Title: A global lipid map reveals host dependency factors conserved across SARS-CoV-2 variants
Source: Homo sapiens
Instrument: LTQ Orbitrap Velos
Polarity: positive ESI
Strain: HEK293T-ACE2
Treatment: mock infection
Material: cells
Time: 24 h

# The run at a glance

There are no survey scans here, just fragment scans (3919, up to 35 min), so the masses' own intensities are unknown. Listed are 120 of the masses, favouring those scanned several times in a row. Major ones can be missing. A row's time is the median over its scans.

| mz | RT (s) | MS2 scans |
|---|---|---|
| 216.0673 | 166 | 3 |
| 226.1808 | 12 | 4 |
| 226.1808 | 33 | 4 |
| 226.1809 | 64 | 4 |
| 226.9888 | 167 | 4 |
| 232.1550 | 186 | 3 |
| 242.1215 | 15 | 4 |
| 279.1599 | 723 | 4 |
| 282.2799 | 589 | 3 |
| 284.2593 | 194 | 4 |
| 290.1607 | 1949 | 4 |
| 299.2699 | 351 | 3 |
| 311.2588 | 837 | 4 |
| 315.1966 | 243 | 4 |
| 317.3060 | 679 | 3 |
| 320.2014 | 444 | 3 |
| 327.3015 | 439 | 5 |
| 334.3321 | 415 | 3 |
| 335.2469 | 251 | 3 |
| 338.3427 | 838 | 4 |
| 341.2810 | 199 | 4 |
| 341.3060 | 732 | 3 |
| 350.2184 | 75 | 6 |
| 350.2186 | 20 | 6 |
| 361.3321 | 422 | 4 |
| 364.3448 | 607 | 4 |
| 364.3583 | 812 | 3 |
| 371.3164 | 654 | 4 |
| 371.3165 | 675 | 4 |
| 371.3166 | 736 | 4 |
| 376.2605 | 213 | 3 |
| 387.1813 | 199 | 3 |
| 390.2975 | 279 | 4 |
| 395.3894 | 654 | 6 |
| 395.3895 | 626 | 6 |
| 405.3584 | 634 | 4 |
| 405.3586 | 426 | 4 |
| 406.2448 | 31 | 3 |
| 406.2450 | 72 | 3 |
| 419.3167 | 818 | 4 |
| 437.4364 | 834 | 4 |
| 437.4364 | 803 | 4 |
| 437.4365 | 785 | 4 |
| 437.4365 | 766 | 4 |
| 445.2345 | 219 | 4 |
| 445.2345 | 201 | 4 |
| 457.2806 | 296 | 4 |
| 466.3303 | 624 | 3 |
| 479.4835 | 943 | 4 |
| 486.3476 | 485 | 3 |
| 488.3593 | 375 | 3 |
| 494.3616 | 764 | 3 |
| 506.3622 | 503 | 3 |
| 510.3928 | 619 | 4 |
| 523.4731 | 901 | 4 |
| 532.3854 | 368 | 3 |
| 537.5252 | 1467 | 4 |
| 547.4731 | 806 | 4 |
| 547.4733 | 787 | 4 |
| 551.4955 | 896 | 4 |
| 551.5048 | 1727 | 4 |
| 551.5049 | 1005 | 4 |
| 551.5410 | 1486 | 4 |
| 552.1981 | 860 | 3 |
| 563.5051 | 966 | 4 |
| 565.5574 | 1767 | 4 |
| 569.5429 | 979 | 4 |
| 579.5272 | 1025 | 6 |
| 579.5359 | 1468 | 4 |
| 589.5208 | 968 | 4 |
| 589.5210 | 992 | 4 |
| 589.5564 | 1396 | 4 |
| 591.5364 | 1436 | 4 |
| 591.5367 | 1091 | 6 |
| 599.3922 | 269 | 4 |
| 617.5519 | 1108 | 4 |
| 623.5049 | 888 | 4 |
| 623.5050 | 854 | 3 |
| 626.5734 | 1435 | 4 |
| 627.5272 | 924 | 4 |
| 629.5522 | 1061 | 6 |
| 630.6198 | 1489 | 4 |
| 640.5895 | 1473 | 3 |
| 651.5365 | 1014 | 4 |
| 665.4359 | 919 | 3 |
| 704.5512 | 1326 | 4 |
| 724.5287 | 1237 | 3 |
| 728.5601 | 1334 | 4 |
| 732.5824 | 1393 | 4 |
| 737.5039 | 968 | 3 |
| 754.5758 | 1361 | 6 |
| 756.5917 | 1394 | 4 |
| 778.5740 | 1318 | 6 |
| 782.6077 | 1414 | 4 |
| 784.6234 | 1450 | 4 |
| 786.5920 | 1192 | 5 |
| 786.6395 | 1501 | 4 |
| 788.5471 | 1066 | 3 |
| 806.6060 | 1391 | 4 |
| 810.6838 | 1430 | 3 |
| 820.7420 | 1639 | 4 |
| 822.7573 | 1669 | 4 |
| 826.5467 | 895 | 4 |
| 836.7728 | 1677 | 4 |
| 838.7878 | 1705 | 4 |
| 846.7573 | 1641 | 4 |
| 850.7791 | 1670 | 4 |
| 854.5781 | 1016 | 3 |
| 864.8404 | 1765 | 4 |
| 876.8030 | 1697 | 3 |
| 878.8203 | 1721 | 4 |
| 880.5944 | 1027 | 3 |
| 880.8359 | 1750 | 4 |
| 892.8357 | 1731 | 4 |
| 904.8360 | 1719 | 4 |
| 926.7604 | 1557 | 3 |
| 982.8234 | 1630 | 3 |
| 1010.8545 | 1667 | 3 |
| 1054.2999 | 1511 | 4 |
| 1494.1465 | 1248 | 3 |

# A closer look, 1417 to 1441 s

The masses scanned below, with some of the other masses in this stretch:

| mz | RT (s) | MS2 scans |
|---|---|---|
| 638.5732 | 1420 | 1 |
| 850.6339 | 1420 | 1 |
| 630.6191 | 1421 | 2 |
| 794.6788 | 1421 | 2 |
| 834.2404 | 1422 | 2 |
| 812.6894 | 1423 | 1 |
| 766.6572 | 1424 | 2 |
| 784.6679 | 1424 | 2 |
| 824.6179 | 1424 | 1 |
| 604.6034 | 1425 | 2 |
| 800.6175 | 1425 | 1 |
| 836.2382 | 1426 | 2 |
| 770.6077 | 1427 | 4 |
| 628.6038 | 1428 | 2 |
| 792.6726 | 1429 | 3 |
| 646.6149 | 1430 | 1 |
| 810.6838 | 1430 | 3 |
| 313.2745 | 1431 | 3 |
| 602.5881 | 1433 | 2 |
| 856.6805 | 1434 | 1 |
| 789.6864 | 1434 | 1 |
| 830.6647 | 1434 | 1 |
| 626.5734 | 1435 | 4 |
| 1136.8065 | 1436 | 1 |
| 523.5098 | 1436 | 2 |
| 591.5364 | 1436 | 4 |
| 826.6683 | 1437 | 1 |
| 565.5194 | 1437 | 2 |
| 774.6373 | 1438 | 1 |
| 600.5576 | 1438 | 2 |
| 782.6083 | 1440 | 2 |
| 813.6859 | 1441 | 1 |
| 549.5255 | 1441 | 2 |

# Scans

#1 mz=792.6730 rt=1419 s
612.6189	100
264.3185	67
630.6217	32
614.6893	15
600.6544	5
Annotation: Ion formula probably C48H90NO7+.

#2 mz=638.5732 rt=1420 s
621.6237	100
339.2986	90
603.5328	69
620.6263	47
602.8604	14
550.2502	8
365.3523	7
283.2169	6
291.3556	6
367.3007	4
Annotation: Ion formula probably C39H76NO5+. Much of the strong signal is not assigned to this ion.

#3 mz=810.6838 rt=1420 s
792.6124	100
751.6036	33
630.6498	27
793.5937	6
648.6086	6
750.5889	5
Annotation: Ion formula probably C48H92NO8+. Much of the strong signal is not assigned to this ion.

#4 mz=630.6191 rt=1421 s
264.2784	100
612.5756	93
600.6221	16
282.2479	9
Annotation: Composition C42H80NO2+; not identified further. A better scan would help confirm this. Much of the strong signal is not assigned to this ion.

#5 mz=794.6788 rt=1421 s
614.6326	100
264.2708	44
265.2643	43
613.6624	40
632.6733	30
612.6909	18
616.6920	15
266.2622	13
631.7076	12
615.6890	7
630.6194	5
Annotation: Ion formula probably C48H90NO7+. What was isolated is the M+2 isotope of that ion.

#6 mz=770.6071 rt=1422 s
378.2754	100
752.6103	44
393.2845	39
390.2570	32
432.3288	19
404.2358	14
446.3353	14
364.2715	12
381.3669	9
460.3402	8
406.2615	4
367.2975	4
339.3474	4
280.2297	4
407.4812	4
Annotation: Ion formula probably C44H85NO7P+.

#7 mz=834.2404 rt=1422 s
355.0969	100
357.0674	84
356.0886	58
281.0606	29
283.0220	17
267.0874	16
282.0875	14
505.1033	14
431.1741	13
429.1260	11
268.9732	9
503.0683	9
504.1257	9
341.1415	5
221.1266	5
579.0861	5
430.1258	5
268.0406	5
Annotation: Reads as siloxane background ion. A better scan would help confirm this. Estimated probability 0.93.

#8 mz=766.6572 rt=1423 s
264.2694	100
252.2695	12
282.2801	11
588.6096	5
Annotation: Likely formula C46H89NO8 ([M+H-H2O]+, ion C46H88NO7+). Estimated probability 0.99.
Assigned peaks: 588.6096: C40H78NO+ (loss of C6H10O6) | 282.2801: C18H36NO+ | 264.2694: C18H34N+ | 252.2695: C17H34N+

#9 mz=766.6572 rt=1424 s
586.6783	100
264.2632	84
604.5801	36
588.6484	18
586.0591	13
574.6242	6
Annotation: Ion formula probably C46H88NO7+. Much of the strong signal is not assigned to this ion.

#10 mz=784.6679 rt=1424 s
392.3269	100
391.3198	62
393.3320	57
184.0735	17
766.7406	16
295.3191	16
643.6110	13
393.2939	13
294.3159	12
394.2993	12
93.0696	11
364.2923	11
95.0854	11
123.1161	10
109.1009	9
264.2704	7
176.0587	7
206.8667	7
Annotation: Ion formula probably C46H90NO8+. A better scan would help confirm this.

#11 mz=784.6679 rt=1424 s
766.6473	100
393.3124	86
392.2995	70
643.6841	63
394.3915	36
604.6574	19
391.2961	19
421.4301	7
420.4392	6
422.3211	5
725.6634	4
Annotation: Ion formula probably C46H90NO8+.

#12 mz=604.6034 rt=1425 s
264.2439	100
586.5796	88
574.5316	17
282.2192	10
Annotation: Composition C40H78NO2+; not identified further. A better scan would help confirm this. Much of the strong signal is not assigned to this ion.

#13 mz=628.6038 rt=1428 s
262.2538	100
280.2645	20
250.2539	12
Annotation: Composition C42H78NO2+; not identified further. Estimated probability 1.00.
Assigned peaks: 280.2645: C18H34NO+ | 262.2538: C18H32N+ | 250.2539: C17H32N+

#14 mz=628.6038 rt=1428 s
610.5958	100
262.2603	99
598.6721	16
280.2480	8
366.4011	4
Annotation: Ion formula probably C42H78NO2+. A better scan would help confirm this. Much of the strong signal is not assigned to this ion.

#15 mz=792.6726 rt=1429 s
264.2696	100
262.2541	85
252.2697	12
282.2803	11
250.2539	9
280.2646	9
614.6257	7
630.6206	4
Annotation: Tentatively the lipid HexCer 42:2;O2 (C48H91NO8, [M+H-H2O]+). Estimated probability 0.60.
Assigned peaks: 630.6206: C42H80NO2+ (loss of C6H10O5) | 614.6257: C42H80NO+ (loss of C6H10O6) | 282.2803: C18H36NO+ | 280.2646: C18H34NO+ | 264.2696: C18H34N+ | 262.2541: C18H32N+ | 252.2697: C17H34N+ | 250.2539: C17H32N+

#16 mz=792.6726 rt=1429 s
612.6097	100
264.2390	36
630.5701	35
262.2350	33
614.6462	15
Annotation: Tentatively the lipid HexCer 42:2;O2 (C48H91NO8, [M+H-H2O]+). A better scan would help confirm this. Estimated probability 0.57.
Assigned peaks: 630.5701: C37H76NO6+ (loss of C11H14O) | 612.6097: C42H78NO+ (loss of C6H12O6)

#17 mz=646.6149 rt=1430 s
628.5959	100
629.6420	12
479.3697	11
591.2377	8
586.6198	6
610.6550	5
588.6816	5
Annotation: Ion formula probably C42H80NO3+.

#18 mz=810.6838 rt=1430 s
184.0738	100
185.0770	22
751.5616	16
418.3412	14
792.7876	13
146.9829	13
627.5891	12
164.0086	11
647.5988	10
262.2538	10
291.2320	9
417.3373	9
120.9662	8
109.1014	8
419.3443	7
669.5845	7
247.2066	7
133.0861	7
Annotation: By mass alone: 109.1014 C8H13+.

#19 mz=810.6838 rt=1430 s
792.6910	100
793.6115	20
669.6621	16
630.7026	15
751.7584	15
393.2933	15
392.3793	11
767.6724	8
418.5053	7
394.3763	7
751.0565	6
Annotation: Ion formula probably C48H92NO8+. A better scan would help confirm this. Much of the strong signal is not assigned to this ion.

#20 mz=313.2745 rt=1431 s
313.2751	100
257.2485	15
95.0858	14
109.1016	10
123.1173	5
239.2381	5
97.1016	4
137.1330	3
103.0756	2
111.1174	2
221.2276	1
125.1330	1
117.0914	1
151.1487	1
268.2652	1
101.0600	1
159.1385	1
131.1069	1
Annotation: Composition C19H37O3+; not identified further. Estimated probability 1.00.
Assigned peaks: 313.2751: C19H37O3+ precursor | 257.2485: C16H33O2+ (loss of C3H4O) | 239.2381: C16H31O+ (loss of C3H6O2) | 221.2276: C16H29+ (loss of C3H8O3) | 159.1385: C9H19O2+ (loss of C10H18O) | 151.1487: C11H19+ (loss of C8H18O3) | 137.1330: C10H17+ (loss of C9H20O3) | 131.1069: C7H15O2+ (loss of C12H22O) | 125.1330: C9H17+ (loss of C10H20O3) | 123.1173: C9H15+ (loss of C10H22O3) | 117.0914: C6H13O2+ (loss of C13H24O) | 111.1174: C8H15+ | 109.1016: C8H13+ | 103.0756: C5H11O2+ | 101.0600: C5H9O2+ | 97.1016: C7H13+ | 95.0858: C7H11+

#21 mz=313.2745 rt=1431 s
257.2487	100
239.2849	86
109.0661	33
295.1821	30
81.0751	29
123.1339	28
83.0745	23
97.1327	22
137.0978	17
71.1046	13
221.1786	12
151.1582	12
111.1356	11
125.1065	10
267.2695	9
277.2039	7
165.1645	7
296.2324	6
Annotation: Ion formula probably C19H37O3+. Much of the strong signal is not assigned to this ion.

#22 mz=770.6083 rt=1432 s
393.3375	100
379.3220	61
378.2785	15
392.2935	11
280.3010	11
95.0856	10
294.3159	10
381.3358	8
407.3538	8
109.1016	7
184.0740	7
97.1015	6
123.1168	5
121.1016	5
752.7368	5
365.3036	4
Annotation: Likely formula C44H84NO7P ([M+H]+, ion C44H85NO7P+). Estimated probability 0.98. Class: Glycerophospholipids.
Assigned peaks: 407.3538: C26H47O3+ | 393.3375: C25H45O3+ | 392.2935: C20H43NO4P+ | 381.3358: C24H45O3+ | 379.3220: C24H43O3+ | 378.2785: C19H41NO4P+ | 294.3159: C20H40N+ | 280.3010: C19H38N+ | 184.0740: C5H15NO4P+ | 123.1168: C9H15+ | 121.1016: C9H13+ | 109.1016: C8H13+ | 97.1015: C7H13+ | 95.0856: C7H11+

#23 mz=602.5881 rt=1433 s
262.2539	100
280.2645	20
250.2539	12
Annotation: Composition C40H76NO2+; not identified further. Estimated probability 1.00.
Assigned peaks: 280.2645: C18H34NO+ | 262.2539: C18H32N+ | 250.2539: C17H32N+

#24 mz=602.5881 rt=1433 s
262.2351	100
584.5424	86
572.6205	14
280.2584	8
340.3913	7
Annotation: Composition C40H76NO2+; not identified further. A better scan would help confirm this. Much of the strong signal is not assigned to this ion.

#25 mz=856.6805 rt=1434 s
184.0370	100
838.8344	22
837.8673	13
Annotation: Tentatively the lipid PE 44:2 (C49H94NO8P, [M+H]+). Estimated probability 0.51.
Assigned peaks: 184.0370: C4H11NO5P+

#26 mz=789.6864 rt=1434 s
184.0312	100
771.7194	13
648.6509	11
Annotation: Ion formula probably C45H94N2O6P+.

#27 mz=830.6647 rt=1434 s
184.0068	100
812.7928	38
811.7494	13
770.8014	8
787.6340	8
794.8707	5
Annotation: Ion formula probably C47H93NO8P+.

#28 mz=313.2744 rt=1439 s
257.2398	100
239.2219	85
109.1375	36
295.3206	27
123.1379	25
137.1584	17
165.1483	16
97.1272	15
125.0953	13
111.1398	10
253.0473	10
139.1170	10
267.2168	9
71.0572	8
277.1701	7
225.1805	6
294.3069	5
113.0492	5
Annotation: Composition C19H37O3+; not identified further. A better scan would help confirm this. Much of the strong signal is not assigned to this ion.

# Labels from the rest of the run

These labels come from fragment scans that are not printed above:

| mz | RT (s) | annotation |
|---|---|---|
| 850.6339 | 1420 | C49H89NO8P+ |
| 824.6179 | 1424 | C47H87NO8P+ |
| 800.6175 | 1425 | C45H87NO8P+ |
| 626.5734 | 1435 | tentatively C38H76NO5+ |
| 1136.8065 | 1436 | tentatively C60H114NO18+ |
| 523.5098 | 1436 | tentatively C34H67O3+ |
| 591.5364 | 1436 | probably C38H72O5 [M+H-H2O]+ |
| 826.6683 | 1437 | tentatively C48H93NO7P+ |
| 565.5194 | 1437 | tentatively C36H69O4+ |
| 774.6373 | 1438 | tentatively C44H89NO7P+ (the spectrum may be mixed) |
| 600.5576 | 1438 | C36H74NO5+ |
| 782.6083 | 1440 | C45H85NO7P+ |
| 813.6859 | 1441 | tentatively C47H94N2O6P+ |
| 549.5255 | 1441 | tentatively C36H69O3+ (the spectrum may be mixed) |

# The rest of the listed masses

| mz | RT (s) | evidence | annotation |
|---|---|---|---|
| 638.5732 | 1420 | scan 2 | tentatively C39H76NO5+ (the spectrum may be mixed) |
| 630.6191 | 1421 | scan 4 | probably C42H80NO2+ (the spectrum may be mixed) |
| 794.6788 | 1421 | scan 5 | perhaps an isotope peak of C48H90NO7+ |
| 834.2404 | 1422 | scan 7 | probably a siloxane background ion |
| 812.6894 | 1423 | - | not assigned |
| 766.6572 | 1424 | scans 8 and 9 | probably C46H89NO8 [M+H-H2O]+ |
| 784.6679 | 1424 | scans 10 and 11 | tentatively C46H90NO8+ |
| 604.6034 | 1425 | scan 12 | probably C40H78NO2+ (the spectrum may be mixed) |
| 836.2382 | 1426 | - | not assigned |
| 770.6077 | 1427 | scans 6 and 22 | probably C44H84NO7P [M+H]+ |
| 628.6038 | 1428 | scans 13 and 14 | C42H78NO2+ |
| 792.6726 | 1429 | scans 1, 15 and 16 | tentatively HexCer 42:2;O2, C48H91NO8 [M+H-H2O]+ |
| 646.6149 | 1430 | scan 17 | tentatively C42H80NO3+ |
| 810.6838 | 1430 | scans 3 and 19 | tentatively C48H92NO8+ (the spectrum may be mixed) |
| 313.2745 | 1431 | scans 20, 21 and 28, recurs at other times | C19H37O3+ (perhaps background, or a peak's tail) |
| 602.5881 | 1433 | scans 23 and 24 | C40H76NO2+ |
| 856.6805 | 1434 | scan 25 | tentatively PE 44:2, C49H94NO8P [M+H]+ |
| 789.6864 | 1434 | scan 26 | tentatively C45H94N2O6P+ |
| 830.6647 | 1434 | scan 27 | tentatively C47H93NO8P+ |